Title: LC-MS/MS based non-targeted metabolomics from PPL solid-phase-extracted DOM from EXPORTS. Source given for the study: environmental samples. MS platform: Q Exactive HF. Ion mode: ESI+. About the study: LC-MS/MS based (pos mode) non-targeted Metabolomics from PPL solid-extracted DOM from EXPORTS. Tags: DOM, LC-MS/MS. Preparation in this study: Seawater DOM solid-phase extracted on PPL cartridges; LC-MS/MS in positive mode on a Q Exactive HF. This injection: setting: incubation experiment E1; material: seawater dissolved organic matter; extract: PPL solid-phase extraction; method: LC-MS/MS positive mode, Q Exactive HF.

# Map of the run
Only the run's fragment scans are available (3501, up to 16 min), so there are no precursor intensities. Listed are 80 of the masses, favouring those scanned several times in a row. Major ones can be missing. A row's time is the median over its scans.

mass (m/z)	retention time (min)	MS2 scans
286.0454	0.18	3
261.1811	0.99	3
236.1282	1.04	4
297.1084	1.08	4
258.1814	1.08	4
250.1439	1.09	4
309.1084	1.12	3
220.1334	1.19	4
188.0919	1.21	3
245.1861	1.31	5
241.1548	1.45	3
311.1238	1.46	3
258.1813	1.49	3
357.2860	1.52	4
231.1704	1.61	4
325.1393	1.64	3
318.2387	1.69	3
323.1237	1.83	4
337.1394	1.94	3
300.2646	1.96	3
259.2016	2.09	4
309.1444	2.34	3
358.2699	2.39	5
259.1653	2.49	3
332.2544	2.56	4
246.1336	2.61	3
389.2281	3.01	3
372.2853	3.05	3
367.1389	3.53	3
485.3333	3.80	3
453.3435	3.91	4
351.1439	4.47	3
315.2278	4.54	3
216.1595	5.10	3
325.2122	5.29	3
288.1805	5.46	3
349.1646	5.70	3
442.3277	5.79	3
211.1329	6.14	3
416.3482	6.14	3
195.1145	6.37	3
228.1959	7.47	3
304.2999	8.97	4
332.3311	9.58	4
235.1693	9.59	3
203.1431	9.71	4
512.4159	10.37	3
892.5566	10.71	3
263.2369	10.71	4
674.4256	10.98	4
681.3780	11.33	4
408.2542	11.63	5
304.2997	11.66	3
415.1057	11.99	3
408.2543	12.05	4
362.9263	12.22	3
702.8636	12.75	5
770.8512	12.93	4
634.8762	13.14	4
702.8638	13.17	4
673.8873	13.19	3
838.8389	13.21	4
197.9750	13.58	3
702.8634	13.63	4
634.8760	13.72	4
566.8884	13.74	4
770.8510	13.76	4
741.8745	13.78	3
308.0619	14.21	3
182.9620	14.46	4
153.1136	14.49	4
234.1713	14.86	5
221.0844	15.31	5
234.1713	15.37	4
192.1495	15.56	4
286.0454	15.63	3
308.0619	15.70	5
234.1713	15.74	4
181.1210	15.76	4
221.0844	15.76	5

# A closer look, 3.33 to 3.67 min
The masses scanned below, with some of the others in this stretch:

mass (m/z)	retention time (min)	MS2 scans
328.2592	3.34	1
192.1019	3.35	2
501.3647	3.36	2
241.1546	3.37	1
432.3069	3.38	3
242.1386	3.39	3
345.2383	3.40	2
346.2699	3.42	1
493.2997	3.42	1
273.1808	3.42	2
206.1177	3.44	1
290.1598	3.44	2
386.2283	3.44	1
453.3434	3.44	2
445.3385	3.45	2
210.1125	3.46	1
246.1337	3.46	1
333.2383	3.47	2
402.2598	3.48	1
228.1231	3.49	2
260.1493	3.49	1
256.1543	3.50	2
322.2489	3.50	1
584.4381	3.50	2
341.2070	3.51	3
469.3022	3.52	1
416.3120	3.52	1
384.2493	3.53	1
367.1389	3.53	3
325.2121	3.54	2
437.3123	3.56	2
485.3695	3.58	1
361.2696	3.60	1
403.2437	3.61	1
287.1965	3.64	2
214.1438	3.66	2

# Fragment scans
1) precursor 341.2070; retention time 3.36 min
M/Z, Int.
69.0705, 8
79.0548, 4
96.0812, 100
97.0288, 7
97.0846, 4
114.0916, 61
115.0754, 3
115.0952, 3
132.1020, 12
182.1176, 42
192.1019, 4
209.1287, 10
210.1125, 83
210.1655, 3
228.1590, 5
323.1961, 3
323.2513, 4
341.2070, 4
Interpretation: The ion is C17H29N2O5+. Confidence 0.96.
Peak formulas, by exact mass: 341.2070 C17H29N2O5+ (precursor); 210.1125 C11H16NO3+; 209.1287 C11H17N2O2+; 192.1019 C11H14NO2+; 182.1176 C10H16NO2+; 132.1020 C6H14NO2+; 114.0916 C6H12NO+; 97.0288 C5H5O2+; 96.0812 C6H10N+; 69.0705 C5H9+

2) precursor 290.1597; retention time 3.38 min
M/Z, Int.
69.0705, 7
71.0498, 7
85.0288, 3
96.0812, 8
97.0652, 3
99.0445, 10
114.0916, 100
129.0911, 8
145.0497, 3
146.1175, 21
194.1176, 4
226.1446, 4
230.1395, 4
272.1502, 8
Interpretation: C13H24NO6+; most likely C13H23NO6 as [M+H]+. No structure assigned. Confidence 0.95.
Peak formulas, by exact mass: 272.1502 C13H22NO5+ (loss of H2O); 146.1175 C7H16NO2+; 129.0911 C7H13O2+; 114.0916 C6H12NO+; 99.0445 C5H7O2+; 96.0812 C6H10N+; 71.0498 C4H7O+; 69.0705 C5H9+

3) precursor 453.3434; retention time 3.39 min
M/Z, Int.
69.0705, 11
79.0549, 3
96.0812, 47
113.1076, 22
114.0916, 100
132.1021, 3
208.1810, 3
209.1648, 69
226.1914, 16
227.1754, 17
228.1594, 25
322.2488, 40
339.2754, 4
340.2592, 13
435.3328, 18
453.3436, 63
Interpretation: The ion is C24H45N4O4+. Confidence 0.99. Class: Lactams.
Peak formulas, by exact mass: 453.3436 C24H45N4O4+ (precursor); 322.2488 C18H32N3O2+; 228.1594 C12H22NO3+; 227.1754 C12H23N2O2+; 226.1914 C12H24N3O+; 209.1648 C12H21N2O+; 114.0916 C6H12NO+; 113.1076 C6H13N2+; 96.0812 C6H10N+; 69.0705 C5H9+

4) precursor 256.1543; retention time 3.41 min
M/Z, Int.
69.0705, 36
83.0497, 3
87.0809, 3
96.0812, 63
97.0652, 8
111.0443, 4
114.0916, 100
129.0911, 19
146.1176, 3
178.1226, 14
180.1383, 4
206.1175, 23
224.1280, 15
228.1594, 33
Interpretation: The ion is C13H22NO4+. Confidence 1.00.
Peak formulas, by exact mass: 228.1594 C12H22NO3+ (loss of CO); 224.1280 C12H18NO3+ (loss of CH4O); 206.1175 C12H16NO2+; 180.1383 C11H18NO+ (loss of C2H4O3); 178.1226 C11H16NO+ (loss of C2H6O3); 129.0911 C7H13O2+; 114.0916 C6H12NO+; 97.0652 C6H9O+; 96.0812 C6H10N+; 69.0705 C5H9+

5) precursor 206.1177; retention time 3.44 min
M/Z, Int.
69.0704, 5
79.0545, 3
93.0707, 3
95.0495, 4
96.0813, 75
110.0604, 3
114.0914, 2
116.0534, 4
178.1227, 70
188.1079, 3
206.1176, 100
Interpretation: The ion is C12H16NO2+. Confidence 0.99.
Peak formulas, by exact mass: 206.1176 C12H16NO2+ (precursor); 178.1227 C11H16NO+ (loss of CO); 110.0604 C6H8NO+ (loss of C6H8O); 96.0813 C6H10N+; 95.0495 C6H7O+; 69.0704 C5H9+

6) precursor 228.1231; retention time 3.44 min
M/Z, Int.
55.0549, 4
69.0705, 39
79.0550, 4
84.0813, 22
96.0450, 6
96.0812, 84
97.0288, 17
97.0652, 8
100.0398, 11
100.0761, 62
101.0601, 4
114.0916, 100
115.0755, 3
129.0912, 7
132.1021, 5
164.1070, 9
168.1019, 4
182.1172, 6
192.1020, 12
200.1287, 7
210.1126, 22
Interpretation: The ion is C11H18NO4+. Confidence 1.00.
Peak formulas, by exact mass: 210.1126 C11H16NO3+ (loss of H2O); 200.1287 C10H18NO3+ (loss of CO); 192.1020 C11H14NO2+ (loss of 2 H2O); 182.1172 C10H16NO2+ (loss of CH2O2); 164.1070 C10H14NO+ (loss of CH2O2 + H2O); 132.1021 C6H14NO2+ (loss of C5H4O2); 129.0912 C7H13O2+ (loss of C4H5NO2); 114.0916 C6H12NO+; 101.0601 C5H9O2+; 100.0761 C5H10NO+; 100.0398 C4H6NO2+; 97.0652 C6H9O+; 97.0288 C5H5O2+; 96.0812 C6H10N+; 96.0450 C5H6NO+; 84.0813 C5H10N+; 69.0705 C5H9+; 55.0549 C4H7+

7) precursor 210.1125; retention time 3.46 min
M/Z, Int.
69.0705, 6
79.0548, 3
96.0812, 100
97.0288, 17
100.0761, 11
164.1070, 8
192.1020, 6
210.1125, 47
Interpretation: The ion is C11H16NO3+. Confidence 0.99.
Peak formulas, by exact mass: 210.1125 C11H16NO3+ (precursor); 192.1020 C11H14NO2+ (loss of H2O); 164.1070 C10H14NO+ (loss of CH2O2); 100.0761 C5H10NO+; 97.0288 C5H5O2+; 96.0812 C6H10N+; 69.0705 C5H9+

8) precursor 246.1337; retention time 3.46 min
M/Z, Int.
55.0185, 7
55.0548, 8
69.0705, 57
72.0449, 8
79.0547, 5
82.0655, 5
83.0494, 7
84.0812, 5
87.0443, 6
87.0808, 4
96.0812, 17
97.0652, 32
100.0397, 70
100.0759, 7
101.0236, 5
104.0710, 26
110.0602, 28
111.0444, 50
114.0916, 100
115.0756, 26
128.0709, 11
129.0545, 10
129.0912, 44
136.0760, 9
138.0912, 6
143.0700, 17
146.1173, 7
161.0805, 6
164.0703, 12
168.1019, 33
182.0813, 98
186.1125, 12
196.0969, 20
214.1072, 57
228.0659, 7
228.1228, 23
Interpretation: C11H20NO5+; most likely C11H19NO5 as [M+H]+. No structure assigned. Confidence 0.98.
Peak formulas, by exact mass: 228.1228 C11H18NO4+ (loss of H2O); 214.1072 C10H16NO4+ (loss of CH4O); 196.0969 C10H14NO3+; 186.1125 C9H16NO3+ (loss of C2H4O2); 182.0813 C9H12NO3+; 168.1019 C9H14NO2+ (loss of C2H6O3); 164.0703 C9H10NO2+; 161.0805 C7H13O4+ (loss of C4H7NO); 146.1173 C7H16NO2+; 143.0700 C7H11O3+; 138.0912 C8H12NO+; 136.0760 C8H10NO+; 129.0912 C7H13O2+; 129.0545 C6H9O3+; 128.0709 C6H10NO2+; 115.0756 C6H11O2+; 114.0916 C6H12NO+; 111.0444 C6H7O2+; 110.0602 C6H8NO+; 104.0710 C4H10NO2+; 101.0236 C4H5O3+; 100.0759 C5H10NO+; 100.0397 C4H6NO2+; 97.0652 C6H9O+; 96.0812 C6H10N+; 87.0808 C5H11O+; 87.0443 C4H7O2+; 84.0812 C5H10N+; 83.0494 C5H7O+; 82.0655 C5H8N+; 79.0547 C6H7+; 72.0449 C3H6NO+; 69.0705 C5H9+; 55.0548 C4H7+; 55.0185 C3H3O+

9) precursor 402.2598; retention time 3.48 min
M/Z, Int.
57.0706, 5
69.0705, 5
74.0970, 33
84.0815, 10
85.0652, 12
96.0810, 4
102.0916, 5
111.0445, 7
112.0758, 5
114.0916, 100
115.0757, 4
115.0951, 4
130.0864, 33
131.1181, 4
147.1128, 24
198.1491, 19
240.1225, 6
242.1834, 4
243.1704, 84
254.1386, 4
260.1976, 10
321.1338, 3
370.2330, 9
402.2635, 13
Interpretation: Ion formula probably C19H36N3O6+. Confidence 0.84.
Peak formulas, by exact mass: 402.2635 C19H36N3O6+ (precursor); 260.1976 C12H26N3O3+; 254.1386 C13H20NO4+; 243.1704 C12H23N2O3+; 198.1491 C11H20NO2+; 147.1128 C6H15N2O2+; 130.0864 C6H12NO2+; 115.0757 C6H11O2+; 114.0916 C6H12NO+; 112.0758 C6H10NO+; 111.0445 C6H7O2+; 102.0916 C5H12NO+; 85.0652 C5H9O+; 84.0815 C5H10N+; 74.0970 C4H12N+; 69.0705 C5H9+; 57.0706 C4H9+

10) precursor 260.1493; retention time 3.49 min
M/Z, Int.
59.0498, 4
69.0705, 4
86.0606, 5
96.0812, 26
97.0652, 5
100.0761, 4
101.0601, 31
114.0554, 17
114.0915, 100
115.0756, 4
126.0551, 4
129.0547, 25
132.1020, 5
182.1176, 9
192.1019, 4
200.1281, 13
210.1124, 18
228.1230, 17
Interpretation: C12H22NO5+; most likely C12H21NO5 as [M+H]+. No structure assigned. Confidence 1.00.
Peak formulas, by exact mass: 228.1230 C11H18NO4+ (loss of CH4O); 210.1124 C11H16NO3+; 200.1281 C10H18NO3+ (loss of C2H4O2); 192.1019 C11H14NO2+; 182.1176 C10H16NO2+ (loss of C2H6O3); 132.1020 C6H14NO2+; 129.0547 C6H9O3+; 126.0551 C6H8NO2+; 115.0756 C6H11O2+; 114.0915 C6H12NO+; 114.0554 C5H8NO2+; 101.0601 C5H9O2+; 100.0761 C5H10NO+; 97.0652 C6H9O+; 96.0812 C6H10N+; 86.0606 C4H8NO+; 69.0705 C5H9+; 59.0498 C3H7O+

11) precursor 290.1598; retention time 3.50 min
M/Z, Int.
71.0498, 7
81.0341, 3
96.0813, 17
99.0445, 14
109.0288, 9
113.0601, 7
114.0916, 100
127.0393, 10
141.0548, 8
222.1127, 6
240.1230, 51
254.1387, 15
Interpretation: C13H24NO6+; most likely C13H23NO6 as [M+H]+. No structure assigned. Confidence 0.92.
Peak formulas, by exact mass: 254.1387 C13H20NO4+ (loss of 2 H2O); 240.1230 C12H18NO4+; 222.1127 C12H16NO3+; 141.0548 C7H9O3+; 127.0393 C6H7O3+; 114.0916 C6H12NO+; 113.0601 C6H9O2+; 109.0288 C6H5O2+; 99.0445 C5H7O2+; 96.0813 C6H10N+; 71.0498 C4H7O+

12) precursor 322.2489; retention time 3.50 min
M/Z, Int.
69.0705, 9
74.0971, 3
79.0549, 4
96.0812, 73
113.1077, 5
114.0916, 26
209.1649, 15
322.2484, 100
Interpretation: The ion is C18H32N3O2+. Confidence 0.96.
Peak formulas, by exact mass: 322.2484 C18H32N3O2+ (precursor); 209.1649 C12H21N2O+; 114.0916 C6H12NO+; 113.1077 C6H13N2+; 96.0812 C6H10N+; 79.0549 C6H7+; 74.0971 C4H12N+; 69.0705 C5H9+

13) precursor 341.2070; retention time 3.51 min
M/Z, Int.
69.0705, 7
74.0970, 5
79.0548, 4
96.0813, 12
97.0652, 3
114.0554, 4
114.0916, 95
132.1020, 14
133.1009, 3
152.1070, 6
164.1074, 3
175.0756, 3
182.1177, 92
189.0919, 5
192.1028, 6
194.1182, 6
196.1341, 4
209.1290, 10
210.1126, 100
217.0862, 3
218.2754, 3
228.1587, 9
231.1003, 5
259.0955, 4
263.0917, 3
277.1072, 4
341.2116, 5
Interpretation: The ion is C17H29N2O5+. Confidence 0.91.
Peak formulas, by exact mass: 341.2116 C17H29N2O5+ (precursor); 210.1126 C11H16NO3+; 209.1290 C11H17N2O2+; 196.1341 C11H18NO2+; 194.1182 C11H16NO2+; 192.1028 C11H14NO2+; 182.1177 C10H16NO2+; 152.1070 C9H14NO+; 132.1020 C6H14NO2+; 114.0916 C6H12NO+; 114.0554 C5H8NO2+; 96.0813 C6H10N+; 74.0970 C4H12N+; 69.0705 C5H9+

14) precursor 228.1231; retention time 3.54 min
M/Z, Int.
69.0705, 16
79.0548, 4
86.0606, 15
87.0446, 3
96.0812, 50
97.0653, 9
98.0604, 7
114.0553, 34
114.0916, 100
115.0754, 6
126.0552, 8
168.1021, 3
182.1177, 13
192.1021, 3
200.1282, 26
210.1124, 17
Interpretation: Appears at about the same time as scan 8, and the two masses fit one molecule, C11H19NO5, as [M+H]+ there and [M+H-H2O]+ here. So this ion is probably C11H18NO4+.
Peak formulas, by exact mass: 210.1124 C11H16NO3+ (loss of H2O); 200.1282 C10H18NO3+ (loss of CO); 182.1177 C10H16NO2+ (loss of CH2O2); 126.0552 C6H8NO2+; 115.0754 C6H11O2+; 114.0916 C6H12NO+; 114.0553 C5H8NO2+; 98.0604 C5H8NO+; 97.0653 C6H9O+; 96.0812 C6H10N+; 86.0606 C4H8NO+; 79.0548 C6H7+; 69.0705 C5H9+

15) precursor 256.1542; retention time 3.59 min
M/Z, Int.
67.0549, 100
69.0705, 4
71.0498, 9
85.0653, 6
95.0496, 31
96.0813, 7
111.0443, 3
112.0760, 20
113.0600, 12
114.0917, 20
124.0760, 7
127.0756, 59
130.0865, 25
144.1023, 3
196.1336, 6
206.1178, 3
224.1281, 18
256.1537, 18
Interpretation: The ion is C13H22NO4+. Confidence 0.99.
Peak formulas, by exact mass: 256.1537 C13H22NO4+ (precursor); 224.1281 C12H18NO3+ (loss of CH4O); 196.1336 C11H18NO2+ (loss of C2H4O2); 130.0865 C6H12NO2+; 127.0756 C7H11O2+; 124.0760 C7H10NO+; 114.0917 C6H12NO+; 113.0600 C6H9O2+; 112.0760 C6H10NO+; 96.0813 C6H10N+; 95.0496 C6H7O+; 85.0653 C5H9O+; 71.0498 C4H7O+; 67.0549 C5H7+

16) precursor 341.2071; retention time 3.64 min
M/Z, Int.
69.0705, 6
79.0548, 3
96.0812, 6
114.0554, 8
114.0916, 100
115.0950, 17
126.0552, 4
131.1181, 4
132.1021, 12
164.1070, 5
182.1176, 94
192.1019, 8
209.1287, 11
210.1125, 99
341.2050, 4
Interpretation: C17H29N2O5+; most likely C17H28N2O5 as [M+H]+. No structure assigned. Confidence 0.91.
Peak formulas, by exact mass: 341.2050 C17H29N2O5+ (precursor); 210.1125 C11H16NO3+; 209.1287 C11H17N2O2+; 192.1019 C11H14NO2+; 182.1176 C10H16NO2+; 164.1070 C10H14NO+; 132.1021 C6H14NO2+; 131.1181 C6H15N2O+; 114.0916 C6H12NO+; 114.0554 C5H8NO2+; 96.0812 C6H10N+; 69.0705 C5H9+

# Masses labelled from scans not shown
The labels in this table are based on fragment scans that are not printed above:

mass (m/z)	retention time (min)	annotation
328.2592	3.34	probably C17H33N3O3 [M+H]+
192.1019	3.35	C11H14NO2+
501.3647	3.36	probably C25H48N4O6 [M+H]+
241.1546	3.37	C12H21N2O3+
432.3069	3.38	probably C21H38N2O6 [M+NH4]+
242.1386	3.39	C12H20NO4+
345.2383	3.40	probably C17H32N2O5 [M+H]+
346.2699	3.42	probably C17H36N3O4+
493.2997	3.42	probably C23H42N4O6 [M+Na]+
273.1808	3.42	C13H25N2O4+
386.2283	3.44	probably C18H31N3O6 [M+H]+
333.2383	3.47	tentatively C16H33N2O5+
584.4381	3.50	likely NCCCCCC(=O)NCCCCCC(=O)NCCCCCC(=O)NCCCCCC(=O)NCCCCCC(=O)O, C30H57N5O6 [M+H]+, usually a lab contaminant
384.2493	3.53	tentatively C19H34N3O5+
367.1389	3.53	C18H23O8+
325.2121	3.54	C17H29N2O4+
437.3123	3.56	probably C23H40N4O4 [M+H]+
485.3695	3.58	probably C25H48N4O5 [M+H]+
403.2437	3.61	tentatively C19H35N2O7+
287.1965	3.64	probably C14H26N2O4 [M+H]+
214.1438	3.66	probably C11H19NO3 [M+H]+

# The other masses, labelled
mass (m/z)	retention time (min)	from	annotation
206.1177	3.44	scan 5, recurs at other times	C12H16NO2+ (perhaps background, or a peak's tail)
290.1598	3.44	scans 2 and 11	probably C13H23NO6 [M+H]+
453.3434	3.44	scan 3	C24H45N4O4+
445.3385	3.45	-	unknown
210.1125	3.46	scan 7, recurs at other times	C11H16NO3+ (perhaps background, or a peak's tail)
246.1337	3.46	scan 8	probably C11H19NO5 [M+H]+
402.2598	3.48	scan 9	tentatively C19H36N3O6+
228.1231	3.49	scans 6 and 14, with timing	probably [M+H-H2O]+ of the molecule that gives 246.1337 (C11H19NO5)
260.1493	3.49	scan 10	probably C12H21NO5 [M+H]+
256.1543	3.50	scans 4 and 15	C13H22NO4+
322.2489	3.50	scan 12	C18H32N3O2+
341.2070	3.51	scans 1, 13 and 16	probably C17H28N2O5 [M+H]+
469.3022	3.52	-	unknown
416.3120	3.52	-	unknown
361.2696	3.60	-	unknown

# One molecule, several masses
- At 3.46 min, 2 masses probably come from one molecule, C11H19NO5: 246.1337 [M+H]+ and 228.1231 [M+H-H2O]+.